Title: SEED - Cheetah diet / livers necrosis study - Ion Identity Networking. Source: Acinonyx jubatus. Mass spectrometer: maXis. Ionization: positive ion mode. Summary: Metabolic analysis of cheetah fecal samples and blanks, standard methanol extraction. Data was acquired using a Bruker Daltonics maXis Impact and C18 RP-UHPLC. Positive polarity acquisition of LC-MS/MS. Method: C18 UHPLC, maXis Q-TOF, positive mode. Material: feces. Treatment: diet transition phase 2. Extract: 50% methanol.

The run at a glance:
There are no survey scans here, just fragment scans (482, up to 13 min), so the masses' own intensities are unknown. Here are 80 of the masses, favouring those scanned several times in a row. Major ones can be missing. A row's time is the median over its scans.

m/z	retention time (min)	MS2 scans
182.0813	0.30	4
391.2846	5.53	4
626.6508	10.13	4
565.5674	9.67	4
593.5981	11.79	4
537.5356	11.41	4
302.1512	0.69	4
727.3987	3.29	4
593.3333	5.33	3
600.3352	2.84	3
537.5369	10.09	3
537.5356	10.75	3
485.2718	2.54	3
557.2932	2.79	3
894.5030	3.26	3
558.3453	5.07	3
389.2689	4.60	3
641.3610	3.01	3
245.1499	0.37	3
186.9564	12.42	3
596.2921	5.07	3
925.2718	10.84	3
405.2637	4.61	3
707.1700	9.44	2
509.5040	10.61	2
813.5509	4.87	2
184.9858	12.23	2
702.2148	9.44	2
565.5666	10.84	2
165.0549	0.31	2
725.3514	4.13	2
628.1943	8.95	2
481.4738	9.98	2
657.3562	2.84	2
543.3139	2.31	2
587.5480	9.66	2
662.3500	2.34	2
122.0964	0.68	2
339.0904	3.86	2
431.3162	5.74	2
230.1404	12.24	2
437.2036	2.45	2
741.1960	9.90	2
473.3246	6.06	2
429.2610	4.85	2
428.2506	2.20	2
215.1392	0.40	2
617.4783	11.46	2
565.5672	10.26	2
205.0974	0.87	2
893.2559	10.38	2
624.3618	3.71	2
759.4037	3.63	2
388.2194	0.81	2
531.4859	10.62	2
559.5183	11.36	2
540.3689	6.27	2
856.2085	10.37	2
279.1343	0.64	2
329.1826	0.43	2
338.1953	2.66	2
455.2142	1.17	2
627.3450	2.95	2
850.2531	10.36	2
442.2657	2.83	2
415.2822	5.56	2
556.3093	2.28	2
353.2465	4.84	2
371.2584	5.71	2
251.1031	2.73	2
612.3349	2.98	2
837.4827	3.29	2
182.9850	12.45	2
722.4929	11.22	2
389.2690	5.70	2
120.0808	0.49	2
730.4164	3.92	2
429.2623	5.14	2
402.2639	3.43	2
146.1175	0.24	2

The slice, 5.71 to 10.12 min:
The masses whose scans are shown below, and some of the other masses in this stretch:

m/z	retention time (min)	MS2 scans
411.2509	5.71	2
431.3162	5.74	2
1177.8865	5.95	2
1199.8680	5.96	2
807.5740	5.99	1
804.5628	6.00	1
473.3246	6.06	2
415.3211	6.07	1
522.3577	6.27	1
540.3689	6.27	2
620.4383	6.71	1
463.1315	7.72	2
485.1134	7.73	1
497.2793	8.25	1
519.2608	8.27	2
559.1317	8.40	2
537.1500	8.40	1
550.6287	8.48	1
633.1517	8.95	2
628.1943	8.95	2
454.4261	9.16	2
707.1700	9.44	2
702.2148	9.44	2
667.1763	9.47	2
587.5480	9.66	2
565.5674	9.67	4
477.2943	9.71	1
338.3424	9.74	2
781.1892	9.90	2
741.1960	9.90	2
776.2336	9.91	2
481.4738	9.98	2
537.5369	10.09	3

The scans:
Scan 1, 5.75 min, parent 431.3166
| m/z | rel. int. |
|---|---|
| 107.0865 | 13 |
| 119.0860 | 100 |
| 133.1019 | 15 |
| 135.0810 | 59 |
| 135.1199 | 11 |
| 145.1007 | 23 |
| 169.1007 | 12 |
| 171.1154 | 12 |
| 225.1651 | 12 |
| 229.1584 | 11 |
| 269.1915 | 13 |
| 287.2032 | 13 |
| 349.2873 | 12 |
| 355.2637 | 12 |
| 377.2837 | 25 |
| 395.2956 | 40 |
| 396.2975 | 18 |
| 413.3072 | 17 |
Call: Ion C27H43O4+, likely [M+H]+ of C27H42O4; structure open.
Assigned peaks:
395.2956 = C27H39O2+
377.2837 = C27H37O+
355.2637 = C24H35O2+
229.1584 = C16H21O+
169.1007 = C13H13+
145.1007 = C11H13+
135.0810 = C9H11O+
133.1019 = C10H13+
119.0860 = C9H11+
107.0865 = C8H11+

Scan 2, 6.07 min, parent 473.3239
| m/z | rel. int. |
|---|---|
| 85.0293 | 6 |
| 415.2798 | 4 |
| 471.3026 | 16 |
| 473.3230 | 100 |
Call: Composition C27H46NaO5+; not identified further. This scan alone may not settle the call.

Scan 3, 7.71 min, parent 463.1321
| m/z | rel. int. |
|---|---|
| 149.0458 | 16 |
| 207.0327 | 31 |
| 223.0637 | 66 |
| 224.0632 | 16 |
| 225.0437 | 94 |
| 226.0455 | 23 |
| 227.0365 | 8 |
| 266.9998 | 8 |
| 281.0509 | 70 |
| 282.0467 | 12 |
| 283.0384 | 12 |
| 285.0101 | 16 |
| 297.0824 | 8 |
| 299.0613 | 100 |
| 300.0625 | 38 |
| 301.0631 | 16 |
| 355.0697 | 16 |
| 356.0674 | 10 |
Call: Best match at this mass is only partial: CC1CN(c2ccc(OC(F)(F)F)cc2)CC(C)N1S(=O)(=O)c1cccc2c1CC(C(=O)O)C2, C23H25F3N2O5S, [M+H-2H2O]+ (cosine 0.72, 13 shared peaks). Small ions: 149.0458 C6H5N4O+.

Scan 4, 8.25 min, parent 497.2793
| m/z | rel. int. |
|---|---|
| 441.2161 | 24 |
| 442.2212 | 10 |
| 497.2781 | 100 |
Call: [M+Na]+ of C28H43O4P; best candidate, uncertain: bis(2,4-ditert-butylphenyl) hydrogen phosphate, CC(C)(C)c1ccc(OP(=O)(O)Oc2ccc(C(C)(C)C)cc2C(C)(C)C)c(C(C)(C)C)c1. Another ion of the same compound would help confirm this.
Assigned peaks:
497.2781 = C28H43NaO4P+ (precursor)
441.2161 = C24H35NaO4P+

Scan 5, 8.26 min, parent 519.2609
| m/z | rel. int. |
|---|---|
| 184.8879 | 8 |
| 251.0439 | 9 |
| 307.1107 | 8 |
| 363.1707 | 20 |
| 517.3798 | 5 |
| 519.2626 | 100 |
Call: Elutes with scan 4, and together they fit one molecule, C28H43O4P, as [M+Na]+ there and [M+2Na-H]+ here. Going by this scan only: Best ion formula, uncertain: C32H36N2NaO3+. Another ion of the same compound would help confirm this.
Assigned peaks:
519.2626 = C32H36N2NaO3+ (precursor)
363.1707 = C22H23N2O3+
307.1107 = C21H16NaO+
251.0439 = C12H8N2NaO3+

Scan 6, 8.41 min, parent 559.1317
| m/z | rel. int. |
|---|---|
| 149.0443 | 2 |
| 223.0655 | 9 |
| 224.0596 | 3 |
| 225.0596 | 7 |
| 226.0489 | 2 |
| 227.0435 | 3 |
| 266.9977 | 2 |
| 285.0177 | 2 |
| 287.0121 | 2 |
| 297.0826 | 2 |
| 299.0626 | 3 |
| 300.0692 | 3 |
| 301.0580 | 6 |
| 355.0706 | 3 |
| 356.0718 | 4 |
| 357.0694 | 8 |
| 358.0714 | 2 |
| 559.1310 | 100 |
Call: Likely siloxane background ion. This scan alone may not settle the call.

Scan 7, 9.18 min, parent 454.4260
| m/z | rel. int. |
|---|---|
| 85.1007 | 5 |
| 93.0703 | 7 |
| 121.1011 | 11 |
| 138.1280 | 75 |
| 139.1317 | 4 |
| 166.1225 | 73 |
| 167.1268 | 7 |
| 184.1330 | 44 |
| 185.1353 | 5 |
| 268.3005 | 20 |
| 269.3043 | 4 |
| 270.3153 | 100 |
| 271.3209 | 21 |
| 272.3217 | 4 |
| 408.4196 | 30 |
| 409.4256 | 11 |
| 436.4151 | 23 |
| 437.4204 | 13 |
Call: Tentatively 10-(octadecylamino)-10-oxodecanoic acid, CCCCCCCCCCCCCCCCCCNC(=O)CCCCCCCCC(=O)O or a related isomer (C28H55NO3, [M+H]+). Likely class: Fatty Acyls.
Assigned peaks:
436.4151 = C28H54NO2+
408.4196 = C27H54NO+
270.3153 = C18H40N+
268.3005 = C18H38N+
184.1330 = C10H18NO2+
166.1225 = C10H16NO+
138.1280 = C9H16N+
121.1011 = C9H13+
93.0703 = C7H9+
85.1007 = C6H13+

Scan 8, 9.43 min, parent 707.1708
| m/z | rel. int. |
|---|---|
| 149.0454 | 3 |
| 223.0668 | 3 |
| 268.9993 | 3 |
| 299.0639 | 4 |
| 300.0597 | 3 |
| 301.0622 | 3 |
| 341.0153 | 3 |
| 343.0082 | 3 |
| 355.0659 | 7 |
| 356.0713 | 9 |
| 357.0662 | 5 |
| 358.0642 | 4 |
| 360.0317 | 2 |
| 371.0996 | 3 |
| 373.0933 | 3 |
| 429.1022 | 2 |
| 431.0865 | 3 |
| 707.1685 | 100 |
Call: Likely siloxane background ion. This scan alone may not settle the call.

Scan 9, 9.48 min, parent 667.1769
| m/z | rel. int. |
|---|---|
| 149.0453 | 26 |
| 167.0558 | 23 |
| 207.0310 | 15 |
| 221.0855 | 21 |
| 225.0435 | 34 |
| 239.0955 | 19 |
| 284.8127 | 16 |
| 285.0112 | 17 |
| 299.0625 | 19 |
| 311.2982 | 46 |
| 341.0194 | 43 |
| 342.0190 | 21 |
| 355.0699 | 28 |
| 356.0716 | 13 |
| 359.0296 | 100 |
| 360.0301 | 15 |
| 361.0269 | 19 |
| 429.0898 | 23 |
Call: Likely siloxane background ion.

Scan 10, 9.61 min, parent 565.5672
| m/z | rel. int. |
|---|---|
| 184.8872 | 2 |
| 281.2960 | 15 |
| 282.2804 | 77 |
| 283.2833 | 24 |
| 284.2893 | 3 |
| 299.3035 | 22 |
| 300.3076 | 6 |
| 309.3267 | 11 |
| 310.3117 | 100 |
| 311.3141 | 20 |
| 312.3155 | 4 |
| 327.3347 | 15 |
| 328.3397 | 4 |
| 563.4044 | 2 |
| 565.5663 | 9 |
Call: Best ion formula, uncertain: C36H73N2O2+. The call may need more than this one scan.
Assigned peaks:
565.5663 = C36H73N2O2+ (precursor)
310.3117 = C20H40NO+
309.3267 = C20H41N2+
282.2804 = C18H36NO+
281.2960 = C18H37N2+
Candidates for C36H72N2O2 [M+H]+, with the chance of each:
N-[2-(hexadecanoylamino)ethyl]octadecanamide, CCCCCCCCCCCCCCCCCC(=O)NCCNC(=O)CCCCCCCCCCCCCCC: 0.11
CCCCCCCCCCCCCCCC(=O)NCCN(CC)C(=O)CCCCCCCCCCCCCCC (in silico): 0.05
none of these: 0.84

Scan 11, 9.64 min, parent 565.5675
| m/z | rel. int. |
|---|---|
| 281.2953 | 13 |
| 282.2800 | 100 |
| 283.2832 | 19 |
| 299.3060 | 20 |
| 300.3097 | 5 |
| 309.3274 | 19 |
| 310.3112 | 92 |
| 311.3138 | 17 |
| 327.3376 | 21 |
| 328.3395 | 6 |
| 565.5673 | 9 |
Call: Likely N-[2-(hexadecanoylamino)ethyl]octadecanamide, CCCCCCCCCCCCCCCCCC(=O)NCCNC(=O)CCCCCCCCCCCCCCC or a close isomer (C36H72N2O2, [M+H]+). Likely class: Fatty Acyls.
Assigned peaks:
565.5673 = C36H73N2O2+ (precursor)
327.3376 = C20H43N2O+
310.3112 = C20H40NO+
309.3274 = C20H41N2+
299.3060 = C18H39N2O+
282.2800 = C18H36NO+
281.2953 = C18H37N2+

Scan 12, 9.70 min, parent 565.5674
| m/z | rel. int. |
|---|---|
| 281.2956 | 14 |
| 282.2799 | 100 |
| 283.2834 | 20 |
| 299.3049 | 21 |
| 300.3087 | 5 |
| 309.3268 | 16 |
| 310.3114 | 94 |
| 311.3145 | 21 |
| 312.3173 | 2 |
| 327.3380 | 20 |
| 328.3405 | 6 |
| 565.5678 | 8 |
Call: Likely N-[2-(hexadecanoylamino)ethyl]octadecanamide, CCCCCCCCCCCCCCCCCC(=O)NCCNC(=O)CCCCCCCCCCCCCCC or a close isomer (C36H72N2O2, [M+H]+). Likely class: Fatty Acyls.
Assigned peaks:
565.5678 = C36H73N2O2+ (precursor)
327.3380 = C20H43N2O+
310.3114 = C20H40NO+
309.3268 = C20H41N2+
299.3049 = C18H39N2O+
282.2799 = C18H36NO+
281.2956 = C18H37N2+

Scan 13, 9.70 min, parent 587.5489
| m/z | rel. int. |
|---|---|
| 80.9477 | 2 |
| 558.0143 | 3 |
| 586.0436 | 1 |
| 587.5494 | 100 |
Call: Comes out with scan 11, and together they fit one molecule, C36H72N2O2, as [M+H]+ there and [M+Na]+ here. That would make the ion C36H72N2NaO2+.

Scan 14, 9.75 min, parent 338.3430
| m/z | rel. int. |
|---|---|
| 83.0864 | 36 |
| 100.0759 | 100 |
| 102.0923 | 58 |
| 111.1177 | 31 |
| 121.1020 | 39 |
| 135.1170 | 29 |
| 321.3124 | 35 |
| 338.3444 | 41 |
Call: Ion C22H44NO+, likely [M+H]+ of C22H43NO; structure open. This scan alone may not settle the call.
Assigned peaks:
338.3444 = C22H44NO+ (precursor)
135.1170 = C10H15+
121.1020 = C9H13+
111.1177 = C8H15+
102.0923 = C5H12NO+
100.0759 = C5H10NO+
83.0864 = C6H11+

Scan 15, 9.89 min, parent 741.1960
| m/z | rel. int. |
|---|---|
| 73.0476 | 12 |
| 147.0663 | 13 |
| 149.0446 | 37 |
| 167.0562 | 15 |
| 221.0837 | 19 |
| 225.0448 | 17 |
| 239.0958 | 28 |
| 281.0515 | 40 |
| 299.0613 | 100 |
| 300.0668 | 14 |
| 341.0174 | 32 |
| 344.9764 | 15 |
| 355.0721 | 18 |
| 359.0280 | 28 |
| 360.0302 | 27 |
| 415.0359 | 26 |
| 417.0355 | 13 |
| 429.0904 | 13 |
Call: Small ions: 167.0562 C6H7N4O2+, 149.0446 C5H9O5+, 147.0663 C7H7N4+.

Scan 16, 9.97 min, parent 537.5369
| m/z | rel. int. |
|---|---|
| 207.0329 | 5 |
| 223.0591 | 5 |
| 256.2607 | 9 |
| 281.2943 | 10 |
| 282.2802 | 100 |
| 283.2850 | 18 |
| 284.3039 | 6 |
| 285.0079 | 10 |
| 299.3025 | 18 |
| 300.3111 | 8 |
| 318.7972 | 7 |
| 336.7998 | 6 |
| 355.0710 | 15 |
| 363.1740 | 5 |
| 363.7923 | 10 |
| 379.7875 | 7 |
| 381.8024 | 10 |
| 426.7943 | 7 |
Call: Likely N-[2-(hexadecanoylamino)ethyl]hexadecanamide, CCCCCCCCCCCCCCCC(=O)NCCNC(=O)CCCCCCCCCCCCCCC or a close isomer (C34H68N2O2, [M+H]+). Likely class: Fatty Acyls.
Assigned peaks:
282.2802 = C18H36NO+
281.2943 = C18H37N2+

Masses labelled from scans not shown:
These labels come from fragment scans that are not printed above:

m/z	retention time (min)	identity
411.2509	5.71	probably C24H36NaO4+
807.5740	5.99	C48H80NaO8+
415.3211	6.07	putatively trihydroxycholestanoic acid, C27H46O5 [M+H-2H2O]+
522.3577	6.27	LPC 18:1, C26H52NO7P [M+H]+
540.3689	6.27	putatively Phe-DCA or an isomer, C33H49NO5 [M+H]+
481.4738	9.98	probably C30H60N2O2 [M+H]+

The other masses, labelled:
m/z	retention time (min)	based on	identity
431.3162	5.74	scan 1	probably C27H42O4 [M+H]+
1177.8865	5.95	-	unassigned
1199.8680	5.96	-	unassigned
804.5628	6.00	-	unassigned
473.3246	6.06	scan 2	probably C27H46NaO5+
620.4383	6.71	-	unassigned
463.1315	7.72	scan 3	unassigned
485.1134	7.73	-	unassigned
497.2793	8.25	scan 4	tentatively bis(2,4-ditert-butylphenyl) hydrogen phosphate, C28H43O4P [M+Na]+, usually a lab contaminant
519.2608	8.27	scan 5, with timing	tentatively C32H36N2NaO3+, though it may just be [M+2Na-H]+ of the molecule that gives 497.2793 (C28H43O4P), usually a lab contaminant
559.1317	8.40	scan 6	probably a siloxane background ion
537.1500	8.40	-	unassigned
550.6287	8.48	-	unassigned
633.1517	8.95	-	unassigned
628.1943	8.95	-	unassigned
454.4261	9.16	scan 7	tentatively 10-(octadecylamino)-10-oxodecanoic acid or an isomer, C28H55NO3 [M+H]+, usually a lab contaminant
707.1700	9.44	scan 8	probably a siloxane background ion
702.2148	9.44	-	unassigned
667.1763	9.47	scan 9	probably a siloxane background ion
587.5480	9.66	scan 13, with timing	probably [M+Na]+ of the molecule that gives 565.5674 (likely N-[2-(hexadecanoylamino)ethyl]octadecanamide or an isomer), usually a lab contaminant
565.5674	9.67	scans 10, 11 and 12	likely N-[2-(hexadecanoylamino)ethyl]octadecanamide or an isomer, C36H72N2O2 [M+H]+, usually a lab contaminant
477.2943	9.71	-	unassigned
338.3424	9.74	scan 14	probably C22H43NO [M+H]+
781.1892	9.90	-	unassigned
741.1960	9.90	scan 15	unassigned
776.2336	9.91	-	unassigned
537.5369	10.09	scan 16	likely N-[2-(hexadecanoylamino)ethyl]hexadecanamide or an isomer, C34H68N2O2 [M+H]+, usually a lab contaminant

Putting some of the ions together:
- At 9.67 min, 2 masses probably come from one molecule, likely N-[2-(hexadecanoylamino)ethyl]octadecanamide or an isomer (C36H72N2O2), usually a lab contaminant: 565.5674 [M+H]+ and 587.5480 [M+Na]+.